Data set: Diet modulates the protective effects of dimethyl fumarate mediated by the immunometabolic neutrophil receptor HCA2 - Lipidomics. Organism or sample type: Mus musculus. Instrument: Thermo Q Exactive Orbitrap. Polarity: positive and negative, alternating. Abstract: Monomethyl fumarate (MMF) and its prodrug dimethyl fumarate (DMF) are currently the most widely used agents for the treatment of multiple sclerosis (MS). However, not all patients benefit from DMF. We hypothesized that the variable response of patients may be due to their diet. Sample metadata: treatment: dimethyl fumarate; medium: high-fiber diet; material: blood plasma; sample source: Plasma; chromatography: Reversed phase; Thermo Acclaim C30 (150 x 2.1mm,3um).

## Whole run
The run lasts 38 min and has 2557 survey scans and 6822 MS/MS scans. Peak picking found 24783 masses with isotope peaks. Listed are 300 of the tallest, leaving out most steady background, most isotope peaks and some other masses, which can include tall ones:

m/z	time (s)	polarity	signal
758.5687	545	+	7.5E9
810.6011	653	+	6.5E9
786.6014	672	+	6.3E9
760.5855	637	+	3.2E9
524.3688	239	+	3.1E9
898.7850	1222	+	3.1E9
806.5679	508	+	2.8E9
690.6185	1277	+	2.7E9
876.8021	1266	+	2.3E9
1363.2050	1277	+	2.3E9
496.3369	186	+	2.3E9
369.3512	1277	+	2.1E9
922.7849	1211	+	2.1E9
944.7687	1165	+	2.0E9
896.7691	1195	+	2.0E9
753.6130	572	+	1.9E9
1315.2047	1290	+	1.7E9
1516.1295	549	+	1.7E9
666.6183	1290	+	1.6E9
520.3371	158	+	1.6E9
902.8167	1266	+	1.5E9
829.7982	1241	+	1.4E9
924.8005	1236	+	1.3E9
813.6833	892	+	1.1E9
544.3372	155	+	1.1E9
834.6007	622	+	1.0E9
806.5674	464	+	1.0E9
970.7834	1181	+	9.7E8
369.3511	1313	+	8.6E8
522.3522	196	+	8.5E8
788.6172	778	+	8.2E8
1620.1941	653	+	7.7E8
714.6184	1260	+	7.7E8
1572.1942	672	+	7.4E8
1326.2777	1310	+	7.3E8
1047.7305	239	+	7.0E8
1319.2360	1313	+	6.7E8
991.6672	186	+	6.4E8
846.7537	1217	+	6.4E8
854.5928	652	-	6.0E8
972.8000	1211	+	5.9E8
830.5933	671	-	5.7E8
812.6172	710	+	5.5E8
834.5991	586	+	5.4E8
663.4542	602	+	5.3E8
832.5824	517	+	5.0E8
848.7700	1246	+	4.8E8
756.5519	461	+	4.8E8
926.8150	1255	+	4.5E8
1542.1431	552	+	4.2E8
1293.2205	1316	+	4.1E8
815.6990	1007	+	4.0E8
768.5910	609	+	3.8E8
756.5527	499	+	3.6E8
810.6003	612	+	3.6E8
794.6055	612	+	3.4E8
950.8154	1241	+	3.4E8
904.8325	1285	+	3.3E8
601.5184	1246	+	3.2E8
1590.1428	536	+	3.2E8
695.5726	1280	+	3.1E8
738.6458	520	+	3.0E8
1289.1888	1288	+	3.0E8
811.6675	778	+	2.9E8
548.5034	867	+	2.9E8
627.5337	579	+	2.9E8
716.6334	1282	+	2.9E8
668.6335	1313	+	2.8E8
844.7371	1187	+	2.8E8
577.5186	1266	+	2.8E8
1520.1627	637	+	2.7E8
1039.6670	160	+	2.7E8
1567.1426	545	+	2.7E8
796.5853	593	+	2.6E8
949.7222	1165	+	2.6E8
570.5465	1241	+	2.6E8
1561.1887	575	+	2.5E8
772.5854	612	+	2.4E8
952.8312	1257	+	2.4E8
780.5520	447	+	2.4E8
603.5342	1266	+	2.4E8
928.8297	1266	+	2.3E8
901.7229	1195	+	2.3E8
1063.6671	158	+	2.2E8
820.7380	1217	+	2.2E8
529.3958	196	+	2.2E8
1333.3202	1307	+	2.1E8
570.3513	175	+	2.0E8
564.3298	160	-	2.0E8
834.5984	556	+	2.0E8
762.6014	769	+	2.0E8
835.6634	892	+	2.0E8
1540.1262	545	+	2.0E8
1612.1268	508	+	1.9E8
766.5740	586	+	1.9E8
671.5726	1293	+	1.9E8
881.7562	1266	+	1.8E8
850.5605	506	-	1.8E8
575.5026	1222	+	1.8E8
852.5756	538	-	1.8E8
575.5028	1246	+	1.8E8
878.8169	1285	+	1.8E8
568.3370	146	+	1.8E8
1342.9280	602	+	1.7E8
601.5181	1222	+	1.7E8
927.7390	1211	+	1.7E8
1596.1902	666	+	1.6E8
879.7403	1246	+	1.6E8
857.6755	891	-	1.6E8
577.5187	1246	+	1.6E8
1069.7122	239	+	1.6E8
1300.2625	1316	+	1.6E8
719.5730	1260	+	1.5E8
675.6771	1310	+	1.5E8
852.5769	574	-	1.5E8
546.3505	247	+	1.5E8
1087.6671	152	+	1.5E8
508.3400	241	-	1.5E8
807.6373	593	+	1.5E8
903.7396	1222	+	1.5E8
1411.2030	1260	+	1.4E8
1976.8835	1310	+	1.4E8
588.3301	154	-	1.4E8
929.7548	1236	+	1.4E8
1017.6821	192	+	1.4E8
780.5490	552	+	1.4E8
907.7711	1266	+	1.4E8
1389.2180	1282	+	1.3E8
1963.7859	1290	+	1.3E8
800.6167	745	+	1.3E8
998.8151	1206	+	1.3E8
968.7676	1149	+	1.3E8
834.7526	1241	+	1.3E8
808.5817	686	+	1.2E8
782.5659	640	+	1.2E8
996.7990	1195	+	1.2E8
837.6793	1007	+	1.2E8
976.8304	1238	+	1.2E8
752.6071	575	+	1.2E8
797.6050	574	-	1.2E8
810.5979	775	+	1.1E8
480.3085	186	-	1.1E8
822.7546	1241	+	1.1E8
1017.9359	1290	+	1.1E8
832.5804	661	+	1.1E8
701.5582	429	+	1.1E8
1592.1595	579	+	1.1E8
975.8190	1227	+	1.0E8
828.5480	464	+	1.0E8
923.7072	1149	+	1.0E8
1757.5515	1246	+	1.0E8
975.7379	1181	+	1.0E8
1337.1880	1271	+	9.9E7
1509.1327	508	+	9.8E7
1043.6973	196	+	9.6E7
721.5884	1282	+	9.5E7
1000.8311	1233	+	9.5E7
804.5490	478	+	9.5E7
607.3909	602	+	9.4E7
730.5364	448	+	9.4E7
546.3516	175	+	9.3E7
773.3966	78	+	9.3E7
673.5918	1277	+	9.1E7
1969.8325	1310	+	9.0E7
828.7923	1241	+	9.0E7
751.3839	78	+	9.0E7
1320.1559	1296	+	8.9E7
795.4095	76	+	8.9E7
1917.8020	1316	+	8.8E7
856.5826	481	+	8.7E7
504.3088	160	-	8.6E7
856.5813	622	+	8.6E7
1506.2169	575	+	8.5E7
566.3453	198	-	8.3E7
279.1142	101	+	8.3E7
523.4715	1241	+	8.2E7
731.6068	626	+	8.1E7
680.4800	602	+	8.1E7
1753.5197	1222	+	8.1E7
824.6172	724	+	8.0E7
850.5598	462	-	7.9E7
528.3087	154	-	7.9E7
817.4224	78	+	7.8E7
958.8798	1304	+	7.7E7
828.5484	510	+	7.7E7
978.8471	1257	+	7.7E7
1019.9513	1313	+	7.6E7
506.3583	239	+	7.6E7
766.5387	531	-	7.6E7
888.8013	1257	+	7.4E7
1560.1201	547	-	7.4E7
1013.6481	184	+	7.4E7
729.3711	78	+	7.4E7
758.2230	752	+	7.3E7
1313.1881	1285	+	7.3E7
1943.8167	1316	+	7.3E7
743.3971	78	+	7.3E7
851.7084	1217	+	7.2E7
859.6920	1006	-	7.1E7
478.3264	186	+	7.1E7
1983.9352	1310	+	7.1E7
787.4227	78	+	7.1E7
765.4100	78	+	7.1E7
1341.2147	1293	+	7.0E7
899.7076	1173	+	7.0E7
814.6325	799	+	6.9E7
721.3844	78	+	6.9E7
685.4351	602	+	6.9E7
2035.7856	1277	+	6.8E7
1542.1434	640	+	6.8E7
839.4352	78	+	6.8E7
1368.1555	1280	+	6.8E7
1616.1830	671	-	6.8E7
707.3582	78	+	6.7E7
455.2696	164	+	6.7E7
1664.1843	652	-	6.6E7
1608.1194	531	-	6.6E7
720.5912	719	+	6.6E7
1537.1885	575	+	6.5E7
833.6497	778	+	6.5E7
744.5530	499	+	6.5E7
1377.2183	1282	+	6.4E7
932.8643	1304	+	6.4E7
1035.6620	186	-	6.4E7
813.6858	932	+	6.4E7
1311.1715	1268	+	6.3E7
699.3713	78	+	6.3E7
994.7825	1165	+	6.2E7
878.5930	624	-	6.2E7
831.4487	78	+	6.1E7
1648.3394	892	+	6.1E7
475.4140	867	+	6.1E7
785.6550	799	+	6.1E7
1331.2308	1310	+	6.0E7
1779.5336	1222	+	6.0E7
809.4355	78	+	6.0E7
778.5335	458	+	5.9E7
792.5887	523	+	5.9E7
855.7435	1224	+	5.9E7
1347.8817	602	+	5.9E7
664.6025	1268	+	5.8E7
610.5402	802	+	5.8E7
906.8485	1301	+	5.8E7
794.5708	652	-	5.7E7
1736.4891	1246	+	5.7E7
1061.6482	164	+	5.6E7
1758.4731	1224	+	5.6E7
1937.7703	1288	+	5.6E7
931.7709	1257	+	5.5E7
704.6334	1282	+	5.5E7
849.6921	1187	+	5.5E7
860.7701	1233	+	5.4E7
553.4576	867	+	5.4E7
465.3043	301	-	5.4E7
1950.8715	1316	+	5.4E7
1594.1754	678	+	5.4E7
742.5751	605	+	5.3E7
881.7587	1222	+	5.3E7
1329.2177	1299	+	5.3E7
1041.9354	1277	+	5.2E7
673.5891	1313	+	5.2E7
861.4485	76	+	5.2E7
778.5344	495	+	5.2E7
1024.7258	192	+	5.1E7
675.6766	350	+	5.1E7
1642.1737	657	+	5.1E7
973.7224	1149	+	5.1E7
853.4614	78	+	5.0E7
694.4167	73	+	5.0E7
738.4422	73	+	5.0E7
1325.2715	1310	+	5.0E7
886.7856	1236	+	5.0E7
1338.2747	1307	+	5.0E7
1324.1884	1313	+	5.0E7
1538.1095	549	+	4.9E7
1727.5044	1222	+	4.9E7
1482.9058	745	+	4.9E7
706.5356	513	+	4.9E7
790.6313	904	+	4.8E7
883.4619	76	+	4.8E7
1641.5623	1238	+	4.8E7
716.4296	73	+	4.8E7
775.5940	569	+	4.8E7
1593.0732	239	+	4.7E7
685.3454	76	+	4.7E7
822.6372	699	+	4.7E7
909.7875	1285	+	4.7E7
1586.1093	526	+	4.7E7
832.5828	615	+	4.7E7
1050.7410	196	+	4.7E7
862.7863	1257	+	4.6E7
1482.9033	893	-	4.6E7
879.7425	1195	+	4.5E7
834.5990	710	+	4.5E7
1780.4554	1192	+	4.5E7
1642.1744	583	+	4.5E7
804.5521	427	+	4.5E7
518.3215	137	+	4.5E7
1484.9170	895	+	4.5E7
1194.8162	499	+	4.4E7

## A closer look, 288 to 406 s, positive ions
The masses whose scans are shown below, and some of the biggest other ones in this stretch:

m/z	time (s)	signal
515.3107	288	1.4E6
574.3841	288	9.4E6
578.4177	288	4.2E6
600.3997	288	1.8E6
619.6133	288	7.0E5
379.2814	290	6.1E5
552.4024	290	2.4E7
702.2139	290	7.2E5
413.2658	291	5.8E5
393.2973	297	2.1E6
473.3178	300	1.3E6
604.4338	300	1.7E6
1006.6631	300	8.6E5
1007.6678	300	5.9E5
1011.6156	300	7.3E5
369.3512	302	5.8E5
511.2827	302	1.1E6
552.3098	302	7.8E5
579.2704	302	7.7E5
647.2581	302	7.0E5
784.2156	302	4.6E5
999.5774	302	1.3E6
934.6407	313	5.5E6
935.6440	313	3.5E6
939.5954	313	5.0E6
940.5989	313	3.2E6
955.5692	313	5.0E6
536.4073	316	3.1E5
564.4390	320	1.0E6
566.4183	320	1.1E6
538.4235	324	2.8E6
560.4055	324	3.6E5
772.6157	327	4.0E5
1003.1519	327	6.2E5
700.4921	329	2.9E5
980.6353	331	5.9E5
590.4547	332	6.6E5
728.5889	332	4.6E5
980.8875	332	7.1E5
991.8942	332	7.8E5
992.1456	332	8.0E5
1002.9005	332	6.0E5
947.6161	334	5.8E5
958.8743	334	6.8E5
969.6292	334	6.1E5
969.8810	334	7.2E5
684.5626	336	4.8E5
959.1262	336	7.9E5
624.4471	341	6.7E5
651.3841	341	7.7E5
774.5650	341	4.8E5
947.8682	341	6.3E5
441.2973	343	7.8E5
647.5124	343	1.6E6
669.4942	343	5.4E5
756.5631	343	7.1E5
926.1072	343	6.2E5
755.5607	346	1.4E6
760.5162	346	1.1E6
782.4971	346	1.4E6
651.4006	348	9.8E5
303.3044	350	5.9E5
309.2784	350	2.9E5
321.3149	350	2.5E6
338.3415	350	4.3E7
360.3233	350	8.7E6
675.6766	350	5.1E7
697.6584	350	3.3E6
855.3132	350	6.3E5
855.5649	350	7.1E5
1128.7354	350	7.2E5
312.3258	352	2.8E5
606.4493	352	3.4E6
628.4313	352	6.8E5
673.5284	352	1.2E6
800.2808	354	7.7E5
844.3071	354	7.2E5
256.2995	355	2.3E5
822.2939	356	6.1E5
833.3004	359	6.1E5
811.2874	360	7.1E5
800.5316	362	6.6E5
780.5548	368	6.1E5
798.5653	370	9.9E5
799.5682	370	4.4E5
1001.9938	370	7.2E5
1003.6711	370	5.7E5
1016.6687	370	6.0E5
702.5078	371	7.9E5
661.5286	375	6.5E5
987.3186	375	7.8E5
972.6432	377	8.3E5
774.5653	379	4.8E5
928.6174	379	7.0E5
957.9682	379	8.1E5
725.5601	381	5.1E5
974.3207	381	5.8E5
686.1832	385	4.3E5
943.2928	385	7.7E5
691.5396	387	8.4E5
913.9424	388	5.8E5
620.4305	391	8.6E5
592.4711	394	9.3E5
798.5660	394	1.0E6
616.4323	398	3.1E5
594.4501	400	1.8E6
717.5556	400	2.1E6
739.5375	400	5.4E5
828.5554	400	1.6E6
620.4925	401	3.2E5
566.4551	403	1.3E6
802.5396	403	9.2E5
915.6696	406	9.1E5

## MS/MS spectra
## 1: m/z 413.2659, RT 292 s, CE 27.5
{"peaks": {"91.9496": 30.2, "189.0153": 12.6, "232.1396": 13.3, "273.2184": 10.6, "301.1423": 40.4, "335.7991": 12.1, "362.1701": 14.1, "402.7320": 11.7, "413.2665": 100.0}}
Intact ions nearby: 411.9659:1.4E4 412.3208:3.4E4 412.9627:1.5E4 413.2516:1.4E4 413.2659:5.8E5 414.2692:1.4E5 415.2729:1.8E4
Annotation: Tentatively Dioctyl Phthalate, CCCCCCCCOC(=O)c1ccccc1C(=O)OCCCCCCCC or a related isomer (C24H38O4, [M+Na]+).

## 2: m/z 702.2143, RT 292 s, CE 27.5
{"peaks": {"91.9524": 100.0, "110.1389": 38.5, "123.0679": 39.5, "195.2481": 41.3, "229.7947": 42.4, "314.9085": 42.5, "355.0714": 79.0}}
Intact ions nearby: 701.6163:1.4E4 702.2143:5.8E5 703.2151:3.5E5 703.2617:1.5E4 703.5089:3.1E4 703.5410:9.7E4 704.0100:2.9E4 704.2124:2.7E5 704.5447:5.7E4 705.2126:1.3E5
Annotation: Reads as siloxane background ion. This scan alone may not settle the call.

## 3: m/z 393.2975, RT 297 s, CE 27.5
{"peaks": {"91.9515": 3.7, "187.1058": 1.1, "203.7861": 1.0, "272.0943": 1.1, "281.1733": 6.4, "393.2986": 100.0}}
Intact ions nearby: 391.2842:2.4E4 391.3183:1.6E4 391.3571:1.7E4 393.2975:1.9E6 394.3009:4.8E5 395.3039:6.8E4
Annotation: Ion formula probably C22H42NaO4+.

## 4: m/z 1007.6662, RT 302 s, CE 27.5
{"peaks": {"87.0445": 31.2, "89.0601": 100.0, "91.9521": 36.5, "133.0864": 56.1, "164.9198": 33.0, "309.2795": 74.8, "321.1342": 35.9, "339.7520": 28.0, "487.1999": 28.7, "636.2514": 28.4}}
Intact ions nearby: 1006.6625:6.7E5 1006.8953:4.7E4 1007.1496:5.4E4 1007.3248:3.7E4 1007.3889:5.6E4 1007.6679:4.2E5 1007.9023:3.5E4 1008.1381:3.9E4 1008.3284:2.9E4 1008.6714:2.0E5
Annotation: By mass alone: 89.0601 C4H9O2+, 87.0445 C4H7O2+. Possible markers: 89.0601 (polyethylene glycol unit).

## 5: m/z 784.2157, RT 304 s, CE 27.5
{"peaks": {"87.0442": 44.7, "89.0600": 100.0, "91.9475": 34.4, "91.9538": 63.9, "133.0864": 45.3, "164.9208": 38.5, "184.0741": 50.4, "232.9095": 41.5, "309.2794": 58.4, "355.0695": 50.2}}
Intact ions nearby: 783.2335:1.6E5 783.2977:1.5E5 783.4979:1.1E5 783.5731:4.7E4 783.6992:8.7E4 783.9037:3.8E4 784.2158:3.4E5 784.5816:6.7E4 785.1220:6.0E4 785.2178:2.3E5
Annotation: By mass alone: 89.0600 C4H9O2+, 87.0442 C4H7O2+. Possible markers: 89.0600 (polyethylene glycol unit).

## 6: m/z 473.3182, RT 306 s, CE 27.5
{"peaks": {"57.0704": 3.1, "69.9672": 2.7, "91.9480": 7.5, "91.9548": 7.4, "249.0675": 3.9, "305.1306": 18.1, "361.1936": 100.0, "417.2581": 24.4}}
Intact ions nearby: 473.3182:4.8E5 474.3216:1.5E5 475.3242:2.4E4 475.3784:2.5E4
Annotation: Ion formula probably C29H46O3P+. Class: Benzene and substituted derivatives.
Peak formulas, by exact mass:
m/z 305.1306 C17H22O3P+ (C12H24 lost)
m/z 361.1936 C21H30O3P+ (C8H16 lost)
m/z 417.2581 C25H38O3P+ (C4H8 lost)

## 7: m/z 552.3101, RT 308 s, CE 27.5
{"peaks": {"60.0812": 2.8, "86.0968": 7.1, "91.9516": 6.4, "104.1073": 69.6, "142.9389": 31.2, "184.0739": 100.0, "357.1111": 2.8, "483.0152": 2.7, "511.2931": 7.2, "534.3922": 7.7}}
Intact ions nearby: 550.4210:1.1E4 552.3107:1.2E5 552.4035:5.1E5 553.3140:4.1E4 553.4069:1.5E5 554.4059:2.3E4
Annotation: By mass alone: 104.1073 C5H14NO+, 86.0968 C5H12N+. Possible markers: 104.1073 (choline). The spectrum may be mixed.

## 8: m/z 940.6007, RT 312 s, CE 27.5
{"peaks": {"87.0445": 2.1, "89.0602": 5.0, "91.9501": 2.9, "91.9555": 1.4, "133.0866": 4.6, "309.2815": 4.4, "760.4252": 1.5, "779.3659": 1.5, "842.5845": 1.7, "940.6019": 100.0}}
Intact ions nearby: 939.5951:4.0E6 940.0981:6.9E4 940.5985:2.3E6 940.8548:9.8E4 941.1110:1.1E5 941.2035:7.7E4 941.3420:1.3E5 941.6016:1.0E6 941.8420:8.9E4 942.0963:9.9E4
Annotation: [M+Na]+ of C56H84O10; best candidate, uncertain: CC(C)(C)c1cc(CCC(=O)OCC(CO)(COC(=O)CCc2cc(C(C)(C)C)c(O)c(C(C)(C)C)c2)COC(=O)CCc2cc(C(C)(C)C)c(O)c(C(C)(C)C)c2)cc(C(C)(C)C)c1O. What was isolated is the M+1 isotope of that ion.

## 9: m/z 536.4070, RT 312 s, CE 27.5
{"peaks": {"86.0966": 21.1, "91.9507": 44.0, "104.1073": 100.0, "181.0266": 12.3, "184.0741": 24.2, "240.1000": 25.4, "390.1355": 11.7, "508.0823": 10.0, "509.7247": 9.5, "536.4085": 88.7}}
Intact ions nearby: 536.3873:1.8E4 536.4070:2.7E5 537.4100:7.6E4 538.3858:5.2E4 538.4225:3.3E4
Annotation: Tentatively the lipid LPC O-20:1 (C28H58NO6P, [M+H]+).
Peak formulas, by exact mass:
m/z 86.0966 C5H12N+
m/z 104.1073 C5H14NO+
m/z 181.0266 C5H10O5P+
m/z 184.0741 C5H15NO4P+
m/z 240.1000 C8H19NO5P+
m/z 536.4085 C28H59NO6P+ (precursor)

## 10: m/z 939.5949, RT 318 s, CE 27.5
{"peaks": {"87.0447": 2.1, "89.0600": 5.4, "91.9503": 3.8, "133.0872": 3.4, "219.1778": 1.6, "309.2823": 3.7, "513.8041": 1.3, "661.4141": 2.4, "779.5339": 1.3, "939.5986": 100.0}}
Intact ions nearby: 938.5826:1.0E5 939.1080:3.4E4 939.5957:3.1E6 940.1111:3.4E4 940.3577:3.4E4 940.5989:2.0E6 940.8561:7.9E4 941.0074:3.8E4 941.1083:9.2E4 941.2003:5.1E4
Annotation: Ion formula probably C56H84NaO10+. This ion alone may not settle the call.

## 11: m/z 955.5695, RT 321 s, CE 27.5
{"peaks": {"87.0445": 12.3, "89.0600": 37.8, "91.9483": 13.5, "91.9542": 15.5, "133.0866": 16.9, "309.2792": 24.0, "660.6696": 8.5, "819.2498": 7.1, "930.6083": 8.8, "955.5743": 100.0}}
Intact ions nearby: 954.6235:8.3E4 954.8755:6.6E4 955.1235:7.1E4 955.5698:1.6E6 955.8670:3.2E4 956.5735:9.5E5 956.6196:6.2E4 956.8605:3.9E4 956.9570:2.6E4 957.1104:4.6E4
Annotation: Elutes with scan 10, and together they fit one molecule, C56H84O10, as [M+Na]+ there and [M+K]+ here. [M+K]+ of C56H84O10; best candidate, uncertain: CC(C)(C)c1cc(CCC(=O)OCC(CO)(COC(=O)CCc2cc(C(C)(C)C)c(O)c(C(C)(C)C)c2)COC(=O)CCc2cc(C(C)(C)C)c(O)c(C(C)(C)C)c2)cc(C(C)(C)C)c1O. This ion alone may not settle the call.
Peak formulas, by exact mass:
m/z 87.0445 C4H7O2+
m/z 309.2792 C20H37O2+
m/z 955.5743 C56H84KO10+ (precursor)

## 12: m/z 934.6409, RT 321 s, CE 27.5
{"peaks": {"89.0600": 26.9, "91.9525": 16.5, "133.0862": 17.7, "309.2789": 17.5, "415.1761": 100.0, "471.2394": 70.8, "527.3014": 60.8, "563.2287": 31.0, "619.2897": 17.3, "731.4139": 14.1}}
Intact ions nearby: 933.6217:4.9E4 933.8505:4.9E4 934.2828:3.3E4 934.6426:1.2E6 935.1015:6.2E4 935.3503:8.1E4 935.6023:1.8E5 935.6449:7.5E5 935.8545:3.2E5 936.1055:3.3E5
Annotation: Elutes with scan 11, and together they fit one molecule, C56H84O10, as [M+K]+ there and [M+NH4]+ here. [M+NH4]+ of C56H84O10; best candidate, uncertain: CC(C)(C)c1cc(CCC(=O)OCC(CO)(COC(=O)CCc2cc(C(C)(C)C)c(O)c(C(C)(C)C)c2)COC(=O)CCc2cc(C(C)(C)C)c(O)c(C(C)(C)C)c2)cc(C(C)(C)C)c1O.
Peak formulas, by exact mass:
m/z 309.2789 C20H37O2+
m/z 415.1761 C23H27O7+
m/z 471.2394 C27H35O7+
m/z 527.3014 C31H43O7+
Ranked candidates for C56H84O10 [M+NH4]+:
CC(C)(C)c1cc(CCC(=O)OCC(CO)(COC(=O)CCc2cc(C(C)(C)C)c(O)c(C(C)(C)C)c2)COC(=O)CCc2cc(C(C)(C)C)c(O)c(C(C)(C)C)c2)cc(C(C)(C)C)c1O (0.66)
other (0.34)

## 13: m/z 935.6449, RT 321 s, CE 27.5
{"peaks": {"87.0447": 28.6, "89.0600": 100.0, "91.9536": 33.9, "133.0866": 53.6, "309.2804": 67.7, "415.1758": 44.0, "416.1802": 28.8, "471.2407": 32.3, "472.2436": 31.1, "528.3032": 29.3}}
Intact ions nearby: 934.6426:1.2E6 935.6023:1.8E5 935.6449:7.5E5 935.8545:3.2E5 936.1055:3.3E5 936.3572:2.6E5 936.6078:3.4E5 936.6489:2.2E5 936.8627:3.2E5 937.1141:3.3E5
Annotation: [M+NH4]+ of C56H84O10; best candidate, uncertain: CC(C)(C)c1cc(CCC(=O)OCC(CO)(COC(=O)CCc2cc(C(C)(C)C)c(O)c(C(C)(C)C)c2)COC(=O)CCc2cc(C(C)(C)C)c(O)c(C(C)(C)C)c2)cc(C(C)(C)C)c1O. What was isolated is the M+1 isotope of that ion. The spectrum may be mixed.

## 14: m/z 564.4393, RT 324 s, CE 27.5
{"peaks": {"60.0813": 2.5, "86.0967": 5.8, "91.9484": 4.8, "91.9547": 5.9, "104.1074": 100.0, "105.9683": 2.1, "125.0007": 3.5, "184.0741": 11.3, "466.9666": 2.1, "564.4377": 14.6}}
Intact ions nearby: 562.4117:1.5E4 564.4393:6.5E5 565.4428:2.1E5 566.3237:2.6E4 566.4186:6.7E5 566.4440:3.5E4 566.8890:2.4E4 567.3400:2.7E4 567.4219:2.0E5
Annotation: C30H63NO6P+; most likely C30H62NO6P as [M+H]+. No structure assigned. Class: Glycerophospholipids.
Peak formulas, by exact mass:
m/z 86.0967 C5H12N+
m/z 104.1074 C5H14NO+
m/z 184.0741 C5H15NO4P+
m/z 564.4377 C30H63NO6P+ (precursor)

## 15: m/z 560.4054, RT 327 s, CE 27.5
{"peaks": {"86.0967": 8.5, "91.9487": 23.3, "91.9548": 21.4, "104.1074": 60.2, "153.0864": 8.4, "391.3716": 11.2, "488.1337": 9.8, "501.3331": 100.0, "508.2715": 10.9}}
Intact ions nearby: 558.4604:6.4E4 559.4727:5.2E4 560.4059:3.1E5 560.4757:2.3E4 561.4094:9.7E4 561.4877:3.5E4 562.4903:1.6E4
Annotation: Likely the lipid LPC O-20:0 (C28H60NO6P, [M+Na]+).
Peak formulas, by exact mass:
m/z 86.0967 C5H12N+
m/z 104.1074 C5H14NO+
m/z 501.3331 C25H51NaO6P+ (C3H9N lost)

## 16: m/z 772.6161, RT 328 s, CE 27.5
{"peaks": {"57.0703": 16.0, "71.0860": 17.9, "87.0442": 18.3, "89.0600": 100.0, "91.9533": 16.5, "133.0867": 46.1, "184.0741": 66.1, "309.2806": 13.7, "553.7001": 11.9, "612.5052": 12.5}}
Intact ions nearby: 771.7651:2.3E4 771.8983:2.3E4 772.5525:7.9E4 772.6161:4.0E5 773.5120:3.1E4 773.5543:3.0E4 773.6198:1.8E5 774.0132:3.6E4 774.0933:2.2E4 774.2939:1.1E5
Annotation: By mass alone: 89.0600 C4H9O2+, 87.0442 C4H7O2+, 71.0860 C5H11+, 57.0703 C4H9+. Possible markers: 89.0600 (polyethylene glycol unit).

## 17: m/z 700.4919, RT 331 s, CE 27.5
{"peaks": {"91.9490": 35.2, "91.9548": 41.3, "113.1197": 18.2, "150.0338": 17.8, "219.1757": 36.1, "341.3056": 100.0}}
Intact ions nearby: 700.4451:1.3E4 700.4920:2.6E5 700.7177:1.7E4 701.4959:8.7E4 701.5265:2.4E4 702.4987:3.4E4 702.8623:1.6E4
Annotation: Tentatively the lipid PC 30:3 (C38H70NO8P, [M+H]+). This scan alone may not settle the call.
Peak formulas, by exact mass:
m/z 219.1757 C15H23O+
m/z 341.3056 C21H41O3+

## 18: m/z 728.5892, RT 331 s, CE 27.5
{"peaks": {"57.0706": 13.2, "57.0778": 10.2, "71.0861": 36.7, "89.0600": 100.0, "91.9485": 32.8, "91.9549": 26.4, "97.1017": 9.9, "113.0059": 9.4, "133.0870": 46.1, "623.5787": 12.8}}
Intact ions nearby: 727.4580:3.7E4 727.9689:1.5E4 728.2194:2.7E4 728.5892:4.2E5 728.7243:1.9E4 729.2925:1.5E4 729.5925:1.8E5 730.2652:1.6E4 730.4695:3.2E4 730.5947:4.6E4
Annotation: C38H82NO11+; most likely C38H78O11 as [M+NH4]+. No structure assigned.
Peak formulas, by exact mass:
m/z 57.0706 C4H9+
m/z 71.0861 C5H11+
m/z 97.1017 C7H13+
Ranked candidates for C38H78O11 [M+NH4]+:
CCCCCCCCCCCCCCCCCCOCCOCCOCCOCCOCCOCCOCCOCCOCCOCCO (0.46)
CCCCCCCCCCCCCCCCOCCOCCOCCOCCOCCOCCOCCOCCOCCOCCOCC (0.04)
other (0.50)

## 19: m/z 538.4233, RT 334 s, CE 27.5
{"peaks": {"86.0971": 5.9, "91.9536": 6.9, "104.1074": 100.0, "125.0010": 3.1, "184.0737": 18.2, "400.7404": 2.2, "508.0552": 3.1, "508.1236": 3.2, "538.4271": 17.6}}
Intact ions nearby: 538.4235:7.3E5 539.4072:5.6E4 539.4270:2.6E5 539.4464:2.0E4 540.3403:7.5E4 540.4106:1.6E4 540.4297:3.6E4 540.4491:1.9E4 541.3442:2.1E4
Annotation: Comes out with scan 15, and together they fit one molecule, C28H60NO6P, as [M+Na]+ there and [M+H]+ here. So this ion is probably C28H61NO6P+.
Peak formulas, by exact mass:
m/z 86.0971 C5H12N+
m/z 104.1074 C5H14NO+
m/z 184.0737 C5H15NO4P+
m/z 538.4271 C28H61NO6P+ (precursor)

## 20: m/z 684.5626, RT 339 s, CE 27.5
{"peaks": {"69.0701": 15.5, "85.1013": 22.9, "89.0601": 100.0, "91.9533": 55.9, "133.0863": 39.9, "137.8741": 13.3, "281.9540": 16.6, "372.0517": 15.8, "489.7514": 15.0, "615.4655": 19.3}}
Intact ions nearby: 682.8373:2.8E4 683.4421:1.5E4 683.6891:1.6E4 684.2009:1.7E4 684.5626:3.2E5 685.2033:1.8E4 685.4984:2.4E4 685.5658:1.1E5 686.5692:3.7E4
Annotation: Ion formula probably C36H78NO10+.
Peak formulas, by exact mass:
m/z 69.0701 C5H9+
m/z 85.1013 C6H13+
Ranked candidates for C36H74O10 [M+NH4]+:
CCCCCCCCCCCCCCCCCCOCCOCCOCCOCCOCCOCCOCCOCCOCCO (0.43)
other (0.57)

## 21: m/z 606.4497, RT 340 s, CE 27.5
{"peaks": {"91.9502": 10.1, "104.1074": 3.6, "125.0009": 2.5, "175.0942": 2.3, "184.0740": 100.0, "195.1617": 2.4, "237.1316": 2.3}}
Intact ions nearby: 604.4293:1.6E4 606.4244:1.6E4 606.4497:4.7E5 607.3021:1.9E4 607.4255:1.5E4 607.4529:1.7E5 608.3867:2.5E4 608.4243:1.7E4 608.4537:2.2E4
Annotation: Lipid: LPC 24:1 (C32H64NO7P, [M+H]+).
Peak formulas, by exact mass:
m/z 184.0740 C5H15NO4P+

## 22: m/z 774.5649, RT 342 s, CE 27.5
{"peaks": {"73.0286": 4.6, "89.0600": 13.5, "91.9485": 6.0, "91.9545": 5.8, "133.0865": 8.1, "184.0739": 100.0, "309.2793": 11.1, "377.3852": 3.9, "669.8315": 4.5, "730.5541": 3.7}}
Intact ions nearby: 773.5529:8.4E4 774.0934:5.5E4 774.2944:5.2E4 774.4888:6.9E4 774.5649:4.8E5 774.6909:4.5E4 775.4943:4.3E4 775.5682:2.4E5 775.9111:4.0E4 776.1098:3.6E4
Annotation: Ion formula probably C42H81NO9P+.
Peak formulas, by exact mass:
m/z 73.0286 C3H5O2+
m/z 184.0739 C5H15NO4P+
m/z 309.2793 C20H37O2+

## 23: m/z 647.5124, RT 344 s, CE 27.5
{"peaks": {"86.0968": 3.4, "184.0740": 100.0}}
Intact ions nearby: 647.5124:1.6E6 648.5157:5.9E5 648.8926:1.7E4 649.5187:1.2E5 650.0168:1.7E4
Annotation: Level 3: SM 30:1;O2 | C35H71N2O6P | [M+H]+.
Peak formulas, by exact mass:
m/z 184.0740 C5H15NO4P+

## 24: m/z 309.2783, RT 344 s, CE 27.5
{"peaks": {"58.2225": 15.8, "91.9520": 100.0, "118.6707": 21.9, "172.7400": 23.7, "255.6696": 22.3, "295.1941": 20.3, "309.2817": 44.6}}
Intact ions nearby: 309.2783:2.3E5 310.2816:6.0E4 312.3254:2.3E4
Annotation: Ion formula probably C20H37O2+. May be an in-source fragment. Some main peaks are unassigned, so the spectrum may be mixed.

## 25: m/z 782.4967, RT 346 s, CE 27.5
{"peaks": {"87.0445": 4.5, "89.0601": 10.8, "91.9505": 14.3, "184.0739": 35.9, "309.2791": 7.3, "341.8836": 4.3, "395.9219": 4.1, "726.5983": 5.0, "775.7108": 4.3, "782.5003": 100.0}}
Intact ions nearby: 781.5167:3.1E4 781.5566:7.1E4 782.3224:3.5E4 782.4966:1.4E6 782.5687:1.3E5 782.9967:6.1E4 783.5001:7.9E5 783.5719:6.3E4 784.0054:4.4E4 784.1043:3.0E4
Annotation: By mass alone: 89.0601 C4H9O2+, 87.0445 C4H7O2+. Possible markers: 89.0601 (polyethylene glycol unit).

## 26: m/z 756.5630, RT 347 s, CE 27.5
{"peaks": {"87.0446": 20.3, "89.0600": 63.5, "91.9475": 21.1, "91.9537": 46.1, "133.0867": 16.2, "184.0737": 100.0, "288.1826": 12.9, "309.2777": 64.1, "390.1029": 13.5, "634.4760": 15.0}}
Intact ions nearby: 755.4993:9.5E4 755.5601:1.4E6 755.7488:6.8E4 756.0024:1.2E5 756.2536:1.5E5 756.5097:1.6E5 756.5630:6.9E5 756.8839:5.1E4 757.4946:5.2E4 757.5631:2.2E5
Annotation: By mass alone: 89.0600 C4H9O2+, 87.0446 C4H7O2+. Possible markers: 89.0600 (polyethylene glycol unit).

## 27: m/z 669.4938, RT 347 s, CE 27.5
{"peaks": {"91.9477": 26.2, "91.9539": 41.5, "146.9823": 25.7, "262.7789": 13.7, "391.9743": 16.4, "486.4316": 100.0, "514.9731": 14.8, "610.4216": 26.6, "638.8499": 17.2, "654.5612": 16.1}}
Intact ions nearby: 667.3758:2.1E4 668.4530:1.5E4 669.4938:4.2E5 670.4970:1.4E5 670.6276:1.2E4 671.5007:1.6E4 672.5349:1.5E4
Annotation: Elutes with scan 23, and the two masses fit one molecule, C35H71N2O6P, as [M+H]+ there and [M+Na]+ here. Likely the lipid SM 30:1;O2 (C35H71N2O6P, [M+Na]+).
Peak formulas, by exact mass:
m/z 146.9823 C2H5NaO4P+
m/z 610.4216 C32H62NNaO6P+ (C3H9N lost)

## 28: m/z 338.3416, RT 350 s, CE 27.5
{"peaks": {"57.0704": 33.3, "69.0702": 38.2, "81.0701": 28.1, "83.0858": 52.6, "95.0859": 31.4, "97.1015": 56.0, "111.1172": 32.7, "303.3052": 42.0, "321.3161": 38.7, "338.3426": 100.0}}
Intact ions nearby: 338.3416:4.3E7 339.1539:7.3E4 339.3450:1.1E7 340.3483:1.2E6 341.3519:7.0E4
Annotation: Lipid FA 22:1 amide (C22H43NO, [M+H]+), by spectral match.
Peak formulas, by exact mass:
m/z 57.0704 C4H9+
m/z 69.0702 C5H9+
m/z 81.0701 C6H9+
m/z 83.0858 C6H11+
m/z 95.0859 C7H11+
m/z 97.1015 C7H13+
m/z 111.1172 C8H15+
m/z 303.3052 C22H39+ (H2O + NH3 lost)
m/z 321.3161 C22H41O+ (NH3 lost)
m/z 338.3426 C22H44NO+ (precursor)

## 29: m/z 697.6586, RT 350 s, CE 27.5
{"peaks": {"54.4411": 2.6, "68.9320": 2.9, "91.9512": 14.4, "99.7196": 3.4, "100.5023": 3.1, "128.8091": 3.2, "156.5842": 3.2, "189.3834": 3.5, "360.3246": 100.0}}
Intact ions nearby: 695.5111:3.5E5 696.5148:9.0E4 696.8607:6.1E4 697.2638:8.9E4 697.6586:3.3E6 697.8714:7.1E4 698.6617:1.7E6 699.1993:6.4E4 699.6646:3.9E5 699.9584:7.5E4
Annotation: Elutes with scan 28, and together they fit one molecule, C22H43NO, as [M+H]+ there and [2M+Na]+ here. Likely the lipid FA 22:1 amide (C22H43NO, [2M+Na]+). This ion alone may not settle the call.

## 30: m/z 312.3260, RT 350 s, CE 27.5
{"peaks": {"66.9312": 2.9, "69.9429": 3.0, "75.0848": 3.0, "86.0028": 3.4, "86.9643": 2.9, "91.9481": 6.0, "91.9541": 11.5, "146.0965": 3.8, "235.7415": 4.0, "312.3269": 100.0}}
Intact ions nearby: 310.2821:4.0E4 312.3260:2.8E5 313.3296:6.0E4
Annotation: Ion formula probably C20H42NO+. This scan alone may not settle the call.

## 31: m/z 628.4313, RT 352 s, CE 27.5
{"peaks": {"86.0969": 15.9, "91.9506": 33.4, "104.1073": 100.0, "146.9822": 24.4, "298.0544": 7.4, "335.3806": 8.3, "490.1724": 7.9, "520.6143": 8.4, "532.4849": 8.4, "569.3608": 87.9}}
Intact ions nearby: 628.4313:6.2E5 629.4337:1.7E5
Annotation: This mass peaks at the same time as that of scan 21, and the two masses fit one molecule, C32H64NO7P, as [M+H]+ there and [M+Na]+ here. Likely the lipid LPC 24:1 (C32H64NO7P, [M+Na]+).
Peak formulas, by exact mass:
m/z 86.0969 C5H12N+
m/z 104.1073 C5H14NO+
m/z 146.9822 C2H5NaO4P+
m/z 569.3608 C29H55NaO7P+ (C3H9N lost)

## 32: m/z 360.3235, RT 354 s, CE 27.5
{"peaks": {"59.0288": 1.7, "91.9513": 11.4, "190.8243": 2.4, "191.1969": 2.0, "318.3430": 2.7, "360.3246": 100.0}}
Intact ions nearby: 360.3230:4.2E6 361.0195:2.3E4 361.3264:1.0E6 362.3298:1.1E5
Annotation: Comes out with scan 28, and together they fit one molecule, C22H43NO, as [M+H]+ there and [M+Na]+ here. So this ion is probably C22H43NNaO+.

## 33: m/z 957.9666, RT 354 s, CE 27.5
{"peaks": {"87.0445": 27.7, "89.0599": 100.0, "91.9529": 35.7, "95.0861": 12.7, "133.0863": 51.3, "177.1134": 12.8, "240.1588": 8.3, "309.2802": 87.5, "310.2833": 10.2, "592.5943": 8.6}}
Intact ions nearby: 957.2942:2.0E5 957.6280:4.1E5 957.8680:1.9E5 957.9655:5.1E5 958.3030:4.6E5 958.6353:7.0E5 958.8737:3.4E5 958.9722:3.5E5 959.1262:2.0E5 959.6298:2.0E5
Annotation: By mass alone: 95.0861 C7H11+, 89.0599 C4H9O2+, 87.0445 C4H7O2+. Possible markers: 89.0599 (polyethylene glycol unit). The spectrum may be mixed.

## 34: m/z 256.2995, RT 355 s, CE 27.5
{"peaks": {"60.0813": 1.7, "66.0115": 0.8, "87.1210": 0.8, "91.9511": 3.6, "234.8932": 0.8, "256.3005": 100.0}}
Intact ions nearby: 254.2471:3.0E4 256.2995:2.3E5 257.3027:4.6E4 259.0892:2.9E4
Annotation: Ion formula probably C17H38N+.

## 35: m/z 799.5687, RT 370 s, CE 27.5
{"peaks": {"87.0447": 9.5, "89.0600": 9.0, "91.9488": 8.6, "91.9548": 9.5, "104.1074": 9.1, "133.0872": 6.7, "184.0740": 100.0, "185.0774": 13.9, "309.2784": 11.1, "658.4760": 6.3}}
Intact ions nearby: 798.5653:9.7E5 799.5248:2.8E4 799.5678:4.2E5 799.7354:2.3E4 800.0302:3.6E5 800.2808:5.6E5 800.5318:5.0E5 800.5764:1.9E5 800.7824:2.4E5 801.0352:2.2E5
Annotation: Likely the lipid PC 36:4;O (C44H80NO9P, [M+H]+). What was isolated is the M+1 isotope of that ion.

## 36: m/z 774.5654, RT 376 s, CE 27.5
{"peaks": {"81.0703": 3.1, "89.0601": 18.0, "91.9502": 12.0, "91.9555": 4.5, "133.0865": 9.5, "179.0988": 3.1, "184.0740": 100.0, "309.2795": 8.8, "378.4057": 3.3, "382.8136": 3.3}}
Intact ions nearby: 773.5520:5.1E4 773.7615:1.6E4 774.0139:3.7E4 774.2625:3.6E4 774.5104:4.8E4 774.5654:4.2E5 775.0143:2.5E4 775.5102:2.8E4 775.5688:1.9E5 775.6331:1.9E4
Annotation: Ion formula probably C42H81NO9P+. Class: Glycerophospholipids.
Peak formulas, by exact mass:
m/z 184.0740 C5H15NO4P+
m/z 309.2795 C20H37O2+

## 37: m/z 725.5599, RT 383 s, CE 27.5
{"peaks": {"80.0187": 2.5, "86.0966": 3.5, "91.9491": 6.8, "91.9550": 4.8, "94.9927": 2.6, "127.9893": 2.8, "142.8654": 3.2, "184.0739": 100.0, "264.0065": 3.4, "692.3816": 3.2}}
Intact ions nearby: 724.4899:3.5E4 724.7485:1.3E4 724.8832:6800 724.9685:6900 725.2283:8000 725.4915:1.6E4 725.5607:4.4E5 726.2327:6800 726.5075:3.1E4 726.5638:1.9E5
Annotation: Tentatively the lipid SM 36:4;O2 (C41H77N2O6P, [M+H]+).
Peak formulas, by exact mass:
m/z 184.0739 C5H15NO4P+

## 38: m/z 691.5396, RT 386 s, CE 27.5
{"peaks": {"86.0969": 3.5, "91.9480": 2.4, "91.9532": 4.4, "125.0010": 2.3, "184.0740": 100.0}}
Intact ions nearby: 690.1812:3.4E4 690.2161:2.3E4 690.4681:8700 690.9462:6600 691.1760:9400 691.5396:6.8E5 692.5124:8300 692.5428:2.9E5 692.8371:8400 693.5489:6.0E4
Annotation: Likely the lipid SM 32:1;O3 (C37H75N2O7P, [M+H]+). This scan alone may not settle the call.
Peak formulas, by exact mass:
m/z 184.0740 C5H15NO4P+

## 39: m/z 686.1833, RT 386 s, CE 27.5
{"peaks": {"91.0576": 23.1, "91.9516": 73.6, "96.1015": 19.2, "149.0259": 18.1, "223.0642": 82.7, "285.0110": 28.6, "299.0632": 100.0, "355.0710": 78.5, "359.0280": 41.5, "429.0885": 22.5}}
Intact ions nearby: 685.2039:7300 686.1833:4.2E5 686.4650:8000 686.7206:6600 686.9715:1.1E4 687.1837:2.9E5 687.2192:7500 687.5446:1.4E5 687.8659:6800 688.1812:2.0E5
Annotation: Reads as siloxane background ion.

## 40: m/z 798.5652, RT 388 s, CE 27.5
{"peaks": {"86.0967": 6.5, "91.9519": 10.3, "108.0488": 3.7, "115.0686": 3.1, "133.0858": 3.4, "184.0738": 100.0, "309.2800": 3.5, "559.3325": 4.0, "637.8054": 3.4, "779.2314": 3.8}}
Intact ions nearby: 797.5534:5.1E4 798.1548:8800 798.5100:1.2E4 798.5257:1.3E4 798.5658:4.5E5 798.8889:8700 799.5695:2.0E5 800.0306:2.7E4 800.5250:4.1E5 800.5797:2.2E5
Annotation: Likely the lipid PC 36:4;O (C44H80NO9P, [M+H]+).
Peak formulas, by exact mass:
m/z 86.0967 C5H12N+
m/z 184.0738 C5H15NO4P+

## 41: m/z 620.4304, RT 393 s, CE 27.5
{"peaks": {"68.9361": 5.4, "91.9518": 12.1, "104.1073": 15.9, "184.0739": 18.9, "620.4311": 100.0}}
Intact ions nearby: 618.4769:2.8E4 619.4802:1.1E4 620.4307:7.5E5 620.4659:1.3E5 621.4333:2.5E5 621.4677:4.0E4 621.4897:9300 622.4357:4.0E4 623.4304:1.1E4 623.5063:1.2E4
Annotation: Tentatively the lipid PC 24:1 (C32H62NO8P, [M+H]+). This scan alone may not settle the call.
Peak formulas, by exact mass:
m/z 104.1073 C5H14NO+
m/z 184.0739 C5H15NO4P+
m/z 620.4311 C32H63NO8P+ (precursor)

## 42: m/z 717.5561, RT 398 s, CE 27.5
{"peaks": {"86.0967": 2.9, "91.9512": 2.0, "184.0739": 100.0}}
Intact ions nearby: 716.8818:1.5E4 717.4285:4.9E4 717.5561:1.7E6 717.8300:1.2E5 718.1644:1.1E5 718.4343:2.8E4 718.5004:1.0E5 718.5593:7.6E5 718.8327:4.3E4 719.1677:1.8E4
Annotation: C39H78N2O7P+; most likely C39H77N2O7P as [M+H]+. No structure assigned.
Peak formulas, by exact mass:
m/z 184.0739 C5H15NO4P+

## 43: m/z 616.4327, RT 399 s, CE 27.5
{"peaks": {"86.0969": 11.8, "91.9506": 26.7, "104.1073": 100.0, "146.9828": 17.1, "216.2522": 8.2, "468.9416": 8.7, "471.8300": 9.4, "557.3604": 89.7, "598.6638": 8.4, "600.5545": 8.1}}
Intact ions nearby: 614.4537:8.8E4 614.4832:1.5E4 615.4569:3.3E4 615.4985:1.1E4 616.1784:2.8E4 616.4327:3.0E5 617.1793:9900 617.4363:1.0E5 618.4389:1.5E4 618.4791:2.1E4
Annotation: Ion formula probably C31H64NNaO7P+. Class: Glycerophospholipids.
Peak formulas, by exact mass:
m/z 86.0969 C5H12N+
m/z 104.1073 C5H14NO+
m/z 146.9828 C2H5NaO4P+
m/z 557.3604 C28H55NaO7P+ (C3H9N lost)

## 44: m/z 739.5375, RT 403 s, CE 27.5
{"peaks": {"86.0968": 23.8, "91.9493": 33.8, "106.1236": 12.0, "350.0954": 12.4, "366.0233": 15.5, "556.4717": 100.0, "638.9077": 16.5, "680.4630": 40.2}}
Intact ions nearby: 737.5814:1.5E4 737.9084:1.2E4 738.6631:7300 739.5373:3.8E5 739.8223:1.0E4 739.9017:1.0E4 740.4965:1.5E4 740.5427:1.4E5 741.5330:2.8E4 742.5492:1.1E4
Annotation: Comes out with scan 42, and together they fit one molecule, C39H77N2O7P, as [M+H]+ there and [M+Na]+ here. Likely the lipid SM 34:2;O3 (C39H77N2O7P, [M+Na]+).
Peak formulas, by exact mass:
m/z 86.0968 C5H12N+
m/z 680.4630 C36H68NNaO7P+ (C3H9N lost)

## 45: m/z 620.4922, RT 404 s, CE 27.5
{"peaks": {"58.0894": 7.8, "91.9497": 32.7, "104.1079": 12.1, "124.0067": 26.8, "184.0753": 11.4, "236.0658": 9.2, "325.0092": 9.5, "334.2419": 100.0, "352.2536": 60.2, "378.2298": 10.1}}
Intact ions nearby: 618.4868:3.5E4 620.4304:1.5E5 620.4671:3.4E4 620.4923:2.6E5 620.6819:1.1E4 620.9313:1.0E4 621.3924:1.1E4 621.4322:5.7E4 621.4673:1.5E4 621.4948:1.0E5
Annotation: C34H70NO6S+; most likely C34H69NO6S as [M+H]+. No structure assigned. Class: Fatty Acyls.
Peak formulas, by exact mass:
m/z 104.1079 C5H14NO+
m/z 124.0067 C2H6NO3S+
m/z 334.2419 C17H36NO3S+
m/z 352.2536 C17H38NO4S+
m/z 378.2298 C18H36NO5S+

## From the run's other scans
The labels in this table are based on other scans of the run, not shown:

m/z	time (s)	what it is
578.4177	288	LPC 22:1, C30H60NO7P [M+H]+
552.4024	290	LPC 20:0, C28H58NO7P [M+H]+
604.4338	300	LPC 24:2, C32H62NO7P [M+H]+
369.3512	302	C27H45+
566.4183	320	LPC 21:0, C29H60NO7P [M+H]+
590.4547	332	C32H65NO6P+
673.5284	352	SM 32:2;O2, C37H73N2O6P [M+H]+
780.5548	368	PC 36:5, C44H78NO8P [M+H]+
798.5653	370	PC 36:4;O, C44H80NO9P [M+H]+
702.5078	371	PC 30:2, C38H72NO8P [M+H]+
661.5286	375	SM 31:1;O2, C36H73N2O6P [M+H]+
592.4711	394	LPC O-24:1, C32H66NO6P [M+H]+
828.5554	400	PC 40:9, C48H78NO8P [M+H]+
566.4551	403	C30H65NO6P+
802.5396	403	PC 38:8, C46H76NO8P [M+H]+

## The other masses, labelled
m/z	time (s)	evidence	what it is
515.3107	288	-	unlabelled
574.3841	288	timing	probably [M+Na]+ of the molecule that gives 552.4024 (LPC 20:0)
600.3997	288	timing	probably [M+Na]+ of the molecule that gives 578.4177 (LPC 22:1)
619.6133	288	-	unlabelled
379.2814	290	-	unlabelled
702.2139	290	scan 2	probably a siloxane background ion
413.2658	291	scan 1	tentatively Dioctyl Phthalate or an isomer, C24H38O4 [M+Na]+, usually a lab contaminant
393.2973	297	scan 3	tentatively C22H42NaO4+
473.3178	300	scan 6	tentatively C29H46O3P+
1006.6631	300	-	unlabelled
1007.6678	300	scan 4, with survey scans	probably an isotope peak of 1006.6631
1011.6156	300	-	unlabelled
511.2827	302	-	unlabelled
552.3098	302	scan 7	unlabelled
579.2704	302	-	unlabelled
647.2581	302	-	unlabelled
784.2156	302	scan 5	unlabelled
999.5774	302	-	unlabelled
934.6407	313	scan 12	tentatively CC(C)(C)c1cc(CCC(=O)OCC(CO)(COC(=O)CCc2cc(C(C)(C)C)c(O)c(C(C)(C)C)c2)COC(=O)CCc2cc(C(C)(C)C)c(O)c(C(C)(C)C)c2)cc(C(C)(C)C)c1O, C56H84O10 [M+NH4]+, usually a lab contaminant
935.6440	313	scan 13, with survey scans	probably an isotope peak of 934.6407
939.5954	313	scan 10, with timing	probably [M+Na]+ of the molecule that gives 934.6407 (C56H84O10), usually a lab contaminant
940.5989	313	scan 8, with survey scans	probably an isotope peak of 939.5954
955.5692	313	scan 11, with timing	probably [M+K]+ of the molecule that gives 934.6407 (C56H84O10), usually a lab contaminant
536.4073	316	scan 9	tentatively LPC O-20:1, C28H58NO6P [M+H]+
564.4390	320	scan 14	probably C30H62NO6P [M+H]+
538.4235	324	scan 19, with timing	probably [M+H]+ of the molecule that gives 560.4055 (likely LPC O-20:0)
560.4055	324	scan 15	likely LPC O-20:0, C28H60NO6P [M+Na]+
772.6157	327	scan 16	unlabelled
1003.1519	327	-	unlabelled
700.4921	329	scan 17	tentatively PC 30:3, C38H70NO8P [M+H]+
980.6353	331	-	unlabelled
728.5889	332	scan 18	probably C38H78O11 [M+NH4]+
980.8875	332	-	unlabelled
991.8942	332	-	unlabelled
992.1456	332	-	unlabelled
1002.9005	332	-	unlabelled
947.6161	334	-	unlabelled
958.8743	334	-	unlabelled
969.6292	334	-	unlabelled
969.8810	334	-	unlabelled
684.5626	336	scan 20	tentatively C36H78NO10+
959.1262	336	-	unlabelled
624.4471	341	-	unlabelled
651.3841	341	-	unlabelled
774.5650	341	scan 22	tentatively C42H81NO9P+
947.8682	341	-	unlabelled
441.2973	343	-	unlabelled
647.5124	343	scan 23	SM 30:1;O2, C35H71N2O6P [M+H]+
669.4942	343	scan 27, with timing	probably [M+Na]+ of the molecule that gives 647.5124 (SM 30:1;O2)
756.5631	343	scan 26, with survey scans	probably an isotope peak of 755.5607
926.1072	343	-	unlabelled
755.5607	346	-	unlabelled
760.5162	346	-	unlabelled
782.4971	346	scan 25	unlabelled
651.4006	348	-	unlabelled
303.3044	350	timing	probably an in-source fragment of the molecule that gives 338.3415 (putatively FA 22:1 amide), usually a lab contaminant
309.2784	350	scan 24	tentatively C20H37O2+ (the spectrum may be mixed)
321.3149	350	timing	probably [M+H-NH3]+ of the molecule that gives 338.3415 (putatively FA 22:1 amide), usually a lab contaminant
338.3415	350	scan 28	putatively FA 22:1 amide, C22H43NO [M+H]+, usually a lab contaminant
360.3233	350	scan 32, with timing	probably [M+Na]+ of the molecule that gives 338.3415 (putatively FA 22:1 amide), usually a lab contaminant
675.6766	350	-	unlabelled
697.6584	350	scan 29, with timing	probably [2M+Na]+ of the molecule that gives 338.3415 (putatively FA 22:1 amide), usually a lab contaminant
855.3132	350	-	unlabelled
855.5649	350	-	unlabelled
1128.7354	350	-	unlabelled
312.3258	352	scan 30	tentatively C20H42NO+
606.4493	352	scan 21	LPC 24:1, C32H64NO7P [M+H]+
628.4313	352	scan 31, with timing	probably [M+Na]+ of the molecule that gives 606.4493 (LPC 24:1)
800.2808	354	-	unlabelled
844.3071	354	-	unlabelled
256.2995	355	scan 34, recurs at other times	tentatively C17H38N+ (perhaps background, or a peak's tail)
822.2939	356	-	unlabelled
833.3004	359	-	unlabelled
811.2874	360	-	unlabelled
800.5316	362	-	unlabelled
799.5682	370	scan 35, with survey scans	probably an isotope peak of 798.5653
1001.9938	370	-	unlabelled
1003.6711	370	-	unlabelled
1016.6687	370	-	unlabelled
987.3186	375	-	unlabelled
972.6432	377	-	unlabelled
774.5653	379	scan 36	tentatively C42H81NO9P+
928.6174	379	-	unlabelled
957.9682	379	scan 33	unlabelled
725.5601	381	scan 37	tentatively SM 36:4;O2, C41H77N2O6P [M+H]+
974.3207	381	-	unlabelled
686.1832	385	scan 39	probably a siloxane background ion
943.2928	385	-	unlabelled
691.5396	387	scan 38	likely SM 32:1;O3, C37H75N2O7P [M+H]+
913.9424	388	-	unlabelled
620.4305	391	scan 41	tentatively PC 24:1, C32H62NO8P [M+H]+
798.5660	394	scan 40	likely PC 36:4;O, C44H80NO9P [M+H]+
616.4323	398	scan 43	tentatively C31H64NNaO7P+
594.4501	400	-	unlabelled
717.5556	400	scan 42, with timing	probably [M+H]+ of the molecule that gives 739.5375 (likely SM 34:2;O3)
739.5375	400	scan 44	likely SM 34:2;O3, C39H77N2O7P [M+Na]+
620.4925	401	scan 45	probably C34H69NO6S [M+H]+
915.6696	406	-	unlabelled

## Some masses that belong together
- At 288 s, 2 masses probably come from one molecule, LPC 22:1 (C30H60NO7P): 578.4177 [M+H]+ and 600.3997 [M+Na]+.
- At 290 s, 2 masses probably come from one molecule, LPC 20:0 (C28H58NO7P): 552.4024 [M+H]+ and 574.3841 [M+Na]+.
- At 313 s, 3 masses probably come from one molecule, tentatively CC(C)(C)c1cc(CCC(=O)OCC(CO)(COC(=O)CCc2cc(C(C)(C)C)c(O)c(C(C)(C)C)c2)COC(=O)CCc2cc(C(C)(C)C)c(O)c(C(C)(C)C)c2)cc(C(C)(C)C)c1O (C56H84O10), usually a lab contaminant: 934.6407 [M+NH4]+, 939.5954 [M+Na]+ and 955.5692 [M+K]+.
- At 324 s, 2 masses probably come from one molecule, likely LPC O-20:0 (C28H60NO6P): 560.4055 [M+Na]+ and 538.4235 [M+H]+.
- At 343 s, 2 masses probably come from one molecule, SM 30:1;O2 (C35H71N2O6P): 647.5124 [M+H]+ and 669.4942 [M+Na]+.
- At 350 s, 5 masses probably come from one molecule, putatively FA 22:1 amide (C22H43NO), usually a lab contaminant: 338.3415 [M+H]+, 360.3233 [M+Na]+, 697.6584 [2M+Na]+, 321.3149 [M+H-NH3]+ and 303.3044 fragment.
- At 352 s, 2 masses probably come from one molecule, LPC 24:1 (C32H64NO7P): 606.4493 [M+H]+ and 628.4313 [M+Na]+.
- At 400 s, 2 masses probably come from one molecule, likely SM 34:2;O3 (C39H77N2O7P): 739.5375 [M+Na]+ and 717.5556 [M+H]+.